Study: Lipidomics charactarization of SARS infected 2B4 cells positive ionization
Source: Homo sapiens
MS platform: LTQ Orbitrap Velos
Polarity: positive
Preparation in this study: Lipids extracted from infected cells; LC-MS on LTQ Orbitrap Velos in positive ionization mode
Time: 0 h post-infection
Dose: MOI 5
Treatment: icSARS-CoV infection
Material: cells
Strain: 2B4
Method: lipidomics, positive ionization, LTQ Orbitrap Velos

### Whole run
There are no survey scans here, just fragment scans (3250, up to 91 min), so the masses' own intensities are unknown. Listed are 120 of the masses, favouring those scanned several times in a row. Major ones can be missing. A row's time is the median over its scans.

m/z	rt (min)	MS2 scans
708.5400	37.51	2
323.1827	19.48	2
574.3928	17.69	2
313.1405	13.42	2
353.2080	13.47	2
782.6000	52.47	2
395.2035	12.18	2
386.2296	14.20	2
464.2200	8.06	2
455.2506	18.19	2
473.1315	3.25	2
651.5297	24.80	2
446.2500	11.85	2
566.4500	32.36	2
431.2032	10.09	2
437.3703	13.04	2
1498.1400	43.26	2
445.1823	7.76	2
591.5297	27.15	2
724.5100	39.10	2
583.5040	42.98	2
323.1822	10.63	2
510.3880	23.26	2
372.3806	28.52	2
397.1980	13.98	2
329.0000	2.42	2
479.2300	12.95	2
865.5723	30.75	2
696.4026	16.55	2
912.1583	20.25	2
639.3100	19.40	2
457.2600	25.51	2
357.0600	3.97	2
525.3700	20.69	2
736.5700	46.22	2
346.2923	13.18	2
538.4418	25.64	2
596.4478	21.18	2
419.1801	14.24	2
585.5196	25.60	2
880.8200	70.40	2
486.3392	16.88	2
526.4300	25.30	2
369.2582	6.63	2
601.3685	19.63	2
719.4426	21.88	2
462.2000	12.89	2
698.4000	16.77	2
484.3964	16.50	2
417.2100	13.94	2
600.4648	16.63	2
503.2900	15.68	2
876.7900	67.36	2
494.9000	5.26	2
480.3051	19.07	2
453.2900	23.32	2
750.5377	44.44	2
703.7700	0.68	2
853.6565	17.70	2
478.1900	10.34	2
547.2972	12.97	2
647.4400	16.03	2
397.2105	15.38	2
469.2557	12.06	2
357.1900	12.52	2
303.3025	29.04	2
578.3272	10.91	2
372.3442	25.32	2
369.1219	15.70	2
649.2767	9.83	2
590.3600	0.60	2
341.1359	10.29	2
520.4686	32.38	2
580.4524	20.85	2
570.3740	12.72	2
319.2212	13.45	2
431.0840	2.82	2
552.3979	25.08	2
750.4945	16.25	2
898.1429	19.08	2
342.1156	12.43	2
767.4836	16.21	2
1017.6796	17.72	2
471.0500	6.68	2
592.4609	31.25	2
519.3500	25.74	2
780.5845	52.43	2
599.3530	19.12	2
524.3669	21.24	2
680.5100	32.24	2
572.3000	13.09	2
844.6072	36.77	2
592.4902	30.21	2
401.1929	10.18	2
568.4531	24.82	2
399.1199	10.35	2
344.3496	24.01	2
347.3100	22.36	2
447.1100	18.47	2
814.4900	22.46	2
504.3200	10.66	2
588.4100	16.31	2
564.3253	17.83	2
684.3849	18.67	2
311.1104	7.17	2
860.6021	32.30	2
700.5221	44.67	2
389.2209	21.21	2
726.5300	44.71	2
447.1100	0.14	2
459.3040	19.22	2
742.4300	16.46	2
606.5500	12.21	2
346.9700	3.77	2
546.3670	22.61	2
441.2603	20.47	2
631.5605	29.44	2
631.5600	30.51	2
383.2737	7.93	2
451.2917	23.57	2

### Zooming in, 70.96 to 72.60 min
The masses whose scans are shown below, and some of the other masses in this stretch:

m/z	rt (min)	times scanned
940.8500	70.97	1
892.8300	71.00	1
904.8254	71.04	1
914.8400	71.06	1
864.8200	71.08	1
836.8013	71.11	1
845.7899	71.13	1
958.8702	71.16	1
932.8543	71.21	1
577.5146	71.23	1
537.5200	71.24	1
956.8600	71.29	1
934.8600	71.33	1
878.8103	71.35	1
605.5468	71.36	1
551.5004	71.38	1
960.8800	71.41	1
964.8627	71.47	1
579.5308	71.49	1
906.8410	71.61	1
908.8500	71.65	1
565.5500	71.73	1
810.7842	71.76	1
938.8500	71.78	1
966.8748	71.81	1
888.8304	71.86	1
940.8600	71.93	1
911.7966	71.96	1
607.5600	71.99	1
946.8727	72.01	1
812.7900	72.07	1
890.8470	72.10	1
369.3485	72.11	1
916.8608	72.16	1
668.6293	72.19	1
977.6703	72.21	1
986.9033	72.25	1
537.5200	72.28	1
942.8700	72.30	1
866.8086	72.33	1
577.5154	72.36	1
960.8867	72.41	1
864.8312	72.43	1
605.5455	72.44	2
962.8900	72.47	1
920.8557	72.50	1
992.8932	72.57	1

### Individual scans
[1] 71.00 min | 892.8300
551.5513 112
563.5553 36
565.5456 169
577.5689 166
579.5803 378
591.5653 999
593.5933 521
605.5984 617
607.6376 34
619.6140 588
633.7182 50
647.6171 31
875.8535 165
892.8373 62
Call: Best ion formula, uncertain: C56H110NO6+. This scan alone may not settle the call.

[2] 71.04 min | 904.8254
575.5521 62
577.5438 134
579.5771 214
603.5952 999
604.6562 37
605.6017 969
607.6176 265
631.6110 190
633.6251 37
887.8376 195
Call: Best ion formula, uncertain: C57H110NO6+. This scan alone may not settle the call.

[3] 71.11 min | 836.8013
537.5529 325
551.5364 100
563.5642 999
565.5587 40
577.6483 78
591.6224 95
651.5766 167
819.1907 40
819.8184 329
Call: Best ion formula, uncertain: C53H106NO5+. This scan alone may not settle the call.

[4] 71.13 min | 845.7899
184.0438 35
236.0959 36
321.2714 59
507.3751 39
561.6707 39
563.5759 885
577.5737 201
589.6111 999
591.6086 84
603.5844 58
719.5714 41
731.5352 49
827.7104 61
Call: Best ion formula, uncertain: C55H105O5+. This scan alone may not settle the call.

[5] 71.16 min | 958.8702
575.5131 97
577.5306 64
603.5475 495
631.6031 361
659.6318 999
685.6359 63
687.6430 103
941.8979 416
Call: Ion formula C61H116NO6+; adduct and structure open. This scan alone may not settle the call.

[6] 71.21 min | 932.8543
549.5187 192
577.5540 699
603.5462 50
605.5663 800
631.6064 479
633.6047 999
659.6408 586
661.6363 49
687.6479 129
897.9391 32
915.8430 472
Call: Ion formula C59H114NO6+; adduct and structure open. This scan alone may not settle the call.

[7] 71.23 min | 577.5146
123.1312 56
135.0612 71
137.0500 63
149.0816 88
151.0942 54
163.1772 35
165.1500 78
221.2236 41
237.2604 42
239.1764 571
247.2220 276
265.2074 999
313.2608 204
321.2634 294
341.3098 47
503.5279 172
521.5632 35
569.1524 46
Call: Best ion formula, uncertain: C37H69O4+.

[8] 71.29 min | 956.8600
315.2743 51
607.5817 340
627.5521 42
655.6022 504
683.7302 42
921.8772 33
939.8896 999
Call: Best ion formula, uncertain: C61H114NO6+. Much of the strong signal is not assigned to this ion.

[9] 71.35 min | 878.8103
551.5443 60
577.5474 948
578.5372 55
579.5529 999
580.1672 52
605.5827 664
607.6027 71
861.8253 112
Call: Best ion formula, uncertain: C55H108NO6+. This scan alone may not settle the call. Estimated probability 0.76.
Peak assignments:
- m/z 605.5827 C40H77O3+

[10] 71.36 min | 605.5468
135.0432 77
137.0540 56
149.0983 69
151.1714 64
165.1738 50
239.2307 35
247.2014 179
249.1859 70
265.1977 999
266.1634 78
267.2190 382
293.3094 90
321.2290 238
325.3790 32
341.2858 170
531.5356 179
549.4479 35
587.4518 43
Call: Best ion formula, uncertain: C39H73O4+.

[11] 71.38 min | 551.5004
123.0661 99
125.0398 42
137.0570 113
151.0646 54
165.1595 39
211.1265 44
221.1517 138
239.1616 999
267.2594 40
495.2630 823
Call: Ion formula C35H67O4+; adduct and structure open. Estimated probability 0.96. Class: Glycerolipids. This scan alone may not settle the call.
Peak assignments:
- m/z 239.1616 C14H23O3+
- m/z 221.1517 C14H21O2+

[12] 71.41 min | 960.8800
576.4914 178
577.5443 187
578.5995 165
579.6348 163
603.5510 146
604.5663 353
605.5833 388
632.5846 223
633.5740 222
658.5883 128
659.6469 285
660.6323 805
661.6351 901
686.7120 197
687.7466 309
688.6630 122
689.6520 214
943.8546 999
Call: Best ion formula, uncertain: C61H116NO6+. The selected precursor is its M+2 isotope peak.

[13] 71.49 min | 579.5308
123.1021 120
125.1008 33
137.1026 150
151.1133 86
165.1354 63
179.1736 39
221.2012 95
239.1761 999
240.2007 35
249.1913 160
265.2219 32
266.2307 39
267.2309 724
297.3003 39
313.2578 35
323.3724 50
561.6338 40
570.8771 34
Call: Ion formula C37H71O4+; adduct and structure open. This scan alone may not settle the call.

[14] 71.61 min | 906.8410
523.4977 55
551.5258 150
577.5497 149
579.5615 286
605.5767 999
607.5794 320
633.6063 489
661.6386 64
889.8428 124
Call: Best ion formula, uncertain: C57H112NO6+. This scan alone may not settle the call.

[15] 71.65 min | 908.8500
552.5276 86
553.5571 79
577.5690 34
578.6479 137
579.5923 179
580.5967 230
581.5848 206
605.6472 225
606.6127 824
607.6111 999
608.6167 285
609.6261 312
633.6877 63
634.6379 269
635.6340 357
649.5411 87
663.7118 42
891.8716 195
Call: Best ion formula, uncertain: C57H112NO6+. The selected precursor is its M+2 isotope peak.

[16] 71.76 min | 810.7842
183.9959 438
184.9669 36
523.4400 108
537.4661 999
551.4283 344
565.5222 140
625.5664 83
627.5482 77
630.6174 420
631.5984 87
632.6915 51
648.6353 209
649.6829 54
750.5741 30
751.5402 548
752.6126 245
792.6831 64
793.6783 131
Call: Best ion formula, uncertain: C51H104NO5+. This scan alone may not settle the call. Much of the strong signal is not assigned to this ion.

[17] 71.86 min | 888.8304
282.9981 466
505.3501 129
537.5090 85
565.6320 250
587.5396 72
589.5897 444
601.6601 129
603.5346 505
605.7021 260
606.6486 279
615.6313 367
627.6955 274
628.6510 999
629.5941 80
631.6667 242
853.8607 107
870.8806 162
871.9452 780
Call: Best ion formula, uncertain: C57H110NO5+.

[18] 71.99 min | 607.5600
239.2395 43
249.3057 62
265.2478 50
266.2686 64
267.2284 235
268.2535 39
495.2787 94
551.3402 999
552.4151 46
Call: Best ion formula, uncertain: C39H75O4+. This scan alone may not settle the call.

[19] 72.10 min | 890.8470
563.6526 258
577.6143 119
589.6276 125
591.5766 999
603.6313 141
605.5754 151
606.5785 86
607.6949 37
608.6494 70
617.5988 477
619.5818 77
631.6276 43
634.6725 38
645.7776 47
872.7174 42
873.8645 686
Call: Best ion formula, uncertain: C57H112NO5+.

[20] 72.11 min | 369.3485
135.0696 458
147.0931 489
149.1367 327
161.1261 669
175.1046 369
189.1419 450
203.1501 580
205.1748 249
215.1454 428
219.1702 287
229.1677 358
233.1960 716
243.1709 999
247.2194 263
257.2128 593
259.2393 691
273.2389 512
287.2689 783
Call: Ion formula C27H45+; adduct and structure open. This scan alone may not settle the call. Much of the strong signal is not assigned to this ion.

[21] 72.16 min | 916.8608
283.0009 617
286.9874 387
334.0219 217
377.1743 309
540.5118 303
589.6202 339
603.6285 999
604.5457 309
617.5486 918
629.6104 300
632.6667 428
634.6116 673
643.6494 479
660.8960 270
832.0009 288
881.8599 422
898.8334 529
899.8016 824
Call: Best ion formula, uncertain: C59H114NO5+. This scan alone may not settle the call.

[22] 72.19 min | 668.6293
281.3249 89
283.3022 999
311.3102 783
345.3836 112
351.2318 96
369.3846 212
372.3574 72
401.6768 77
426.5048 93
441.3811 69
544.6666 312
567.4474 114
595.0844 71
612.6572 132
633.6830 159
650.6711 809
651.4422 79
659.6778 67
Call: Best ion formula, uncertain: C45H82NO2+. This scan alone may not settle the call. Much of the strong signal is not assigned to this ion.

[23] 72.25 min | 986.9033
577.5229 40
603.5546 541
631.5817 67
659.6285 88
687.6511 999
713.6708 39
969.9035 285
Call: Ion formula C63H120NO6+; adduct and structure open. This scan alone may not settle the call. Estimated probability 0.98.
Peak assignments:
- m/z 969.9035 C63H119NO5+•
- m/z 687.6511 C45H85NO3+•
- m/z 659.6285 C44H83O3+
- m/z 631.5817 C38H79O6+

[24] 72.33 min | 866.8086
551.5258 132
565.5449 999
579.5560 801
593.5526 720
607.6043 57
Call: Best ion formula, uncertain: C54H108NO6+.

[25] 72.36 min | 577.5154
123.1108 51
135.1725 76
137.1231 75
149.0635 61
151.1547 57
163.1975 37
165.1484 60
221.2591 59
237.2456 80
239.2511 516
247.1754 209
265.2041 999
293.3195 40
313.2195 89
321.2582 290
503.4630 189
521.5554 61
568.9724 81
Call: Ion formula C37H69O4+; adduct and structure open. This scan alone may not settle the call.

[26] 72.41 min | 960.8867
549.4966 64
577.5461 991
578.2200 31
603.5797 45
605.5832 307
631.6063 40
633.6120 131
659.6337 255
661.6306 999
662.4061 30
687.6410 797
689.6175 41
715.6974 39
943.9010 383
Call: Best ion formula, uncertain: C61H118NO6+. This scan alone may not settle the call.

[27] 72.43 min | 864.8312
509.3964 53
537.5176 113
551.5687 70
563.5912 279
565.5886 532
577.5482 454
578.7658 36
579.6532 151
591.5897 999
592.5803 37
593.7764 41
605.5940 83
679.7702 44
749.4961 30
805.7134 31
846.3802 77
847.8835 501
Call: Best ion formula, uncertain: C55H110NO5+. Estimated probability 0.84.
Peak assignments:
- m/z 565.5886 C38H77O2+
- m/z 537.5176 C35H69O3+

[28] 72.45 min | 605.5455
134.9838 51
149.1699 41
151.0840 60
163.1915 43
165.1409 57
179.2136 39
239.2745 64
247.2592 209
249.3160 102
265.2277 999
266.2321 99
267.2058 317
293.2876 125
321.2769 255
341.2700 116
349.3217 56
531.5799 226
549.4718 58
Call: Ion formula C39H73O4+; adduct and structure open. This scan alone may not settle the call.

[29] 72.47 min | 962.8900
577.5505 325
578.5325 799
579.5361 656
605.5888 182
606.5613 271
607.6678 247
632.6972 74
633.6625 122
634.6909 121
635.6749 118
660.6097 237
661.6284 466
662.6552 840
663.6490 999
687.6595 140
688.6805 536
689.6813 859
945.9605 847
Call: Best ion formula, uncertain: C61H118NO6+. The selected precursor is its M+2 isotope peak.

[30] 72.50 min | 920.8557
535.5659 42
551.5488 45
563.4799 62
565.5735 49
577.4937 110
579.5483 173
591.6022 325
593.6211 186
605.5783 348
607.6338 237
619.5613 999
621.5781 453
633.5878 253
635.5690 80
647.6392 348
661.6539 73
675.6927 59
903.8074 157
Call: Ion C58H114NO6+, likely [M+NH4]+ of C58H110O6; structure open. Estimated probability 0.95.
Peak assignments:
- m/z 621.5781 C40H77O4+
- m/z 619.5613 C40H75O4+
- m/z 607.6338 C41H83O2+
- m/z 593.6211 C40H81O2+
- m/z 591.6022 C40H79O2+

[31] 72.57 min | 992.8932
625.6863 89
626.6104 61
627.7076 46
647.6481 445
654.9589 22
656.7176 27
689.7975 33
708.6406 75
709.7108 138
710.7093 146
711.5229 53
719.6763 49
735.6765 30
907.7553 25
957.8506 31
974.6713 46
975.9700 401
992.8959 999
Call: Best ion formula, uncertain: C65H118NO5+. Another ion of the same compound would help confirm this.

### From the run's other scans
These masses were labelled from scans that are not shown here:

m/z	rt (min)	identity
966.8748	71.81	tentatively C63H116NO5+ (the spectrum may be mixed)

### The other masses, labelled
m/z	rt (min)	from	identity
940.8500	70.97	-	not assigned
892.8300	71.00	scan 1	tentatively C56H110NO6+
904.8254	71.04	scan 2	tentatively C57H110NO6+
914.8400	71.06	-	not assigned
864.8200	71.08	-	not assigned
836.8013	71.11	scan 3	tentatively C53H106NO5+
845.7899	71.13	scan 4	tentatively C55H105O5+
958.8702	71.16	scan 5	probably C61H116NO6+
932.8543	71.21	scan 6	probably C59H114NO6+
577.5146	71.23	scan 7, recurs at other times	tentatively C37H69O4+ (perhaps background, or a peak's tail)
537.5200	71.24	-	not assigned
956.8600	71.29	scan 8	tentatively C61H114NO6+ (the spectrum may be mixed)
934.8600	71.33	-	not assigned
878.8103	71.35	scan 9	tentatively C55H108NO6+
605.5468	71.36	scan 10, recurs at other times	tentatively C39H73O4+ (perhaps background, or a peak's tail)
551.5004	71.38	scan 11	probably C35H67O4+
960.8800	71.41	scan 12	perhaps an isotope peak of C61H116NO6+
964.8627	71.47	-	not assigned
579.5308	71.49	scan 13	probably C37H71O4+
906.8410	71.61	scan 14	tentatively C57H112NO6+
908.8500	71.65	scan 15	perhaps an isotope peak of C57H112NO6+
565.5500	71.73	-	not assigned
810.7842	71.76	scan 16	tentatively C51H104NO5+ (the spectrum may be mixed)
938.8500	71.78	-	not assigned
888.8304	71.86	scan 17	tentatively C57H110NO5+
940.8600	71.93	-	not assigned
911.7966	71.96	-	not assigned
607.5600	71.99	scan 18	tentatively C39H75O4+
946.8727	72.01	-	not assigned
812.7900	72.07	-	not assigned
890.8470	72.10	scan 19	tentatively C57H112NO5+
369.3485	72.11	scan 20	probably C27H45+ (the spectrum may be mixed)
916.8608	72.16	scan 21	tentatively C59H114NO5+
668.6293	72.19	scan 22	tentatively C45H82NO2+ (the spectrum may be mixed)
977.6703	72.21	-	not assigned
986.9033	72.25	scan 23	probably C63H120NO6+
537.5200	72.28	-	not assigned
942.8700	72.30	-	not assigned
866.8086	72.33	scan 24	tentatively C54H108NO6+
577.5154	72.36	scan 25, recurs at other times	probably C37H69O4+ (perhaps background, or a peak's tail)
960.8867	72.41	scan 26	tentatively C61H118NO6+
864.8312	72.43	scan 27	tentatively C55H110NO5+
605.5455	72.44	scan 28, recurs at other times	probably C39H73O4+ (perhaps background, or a peak's tail)
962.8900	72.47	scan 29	perhaps an isotope peak of C61H118NO6+
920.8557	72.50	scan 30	probably C58H110O6 [M+NH4]+
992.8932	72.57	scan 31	tentatively C65H118NO5+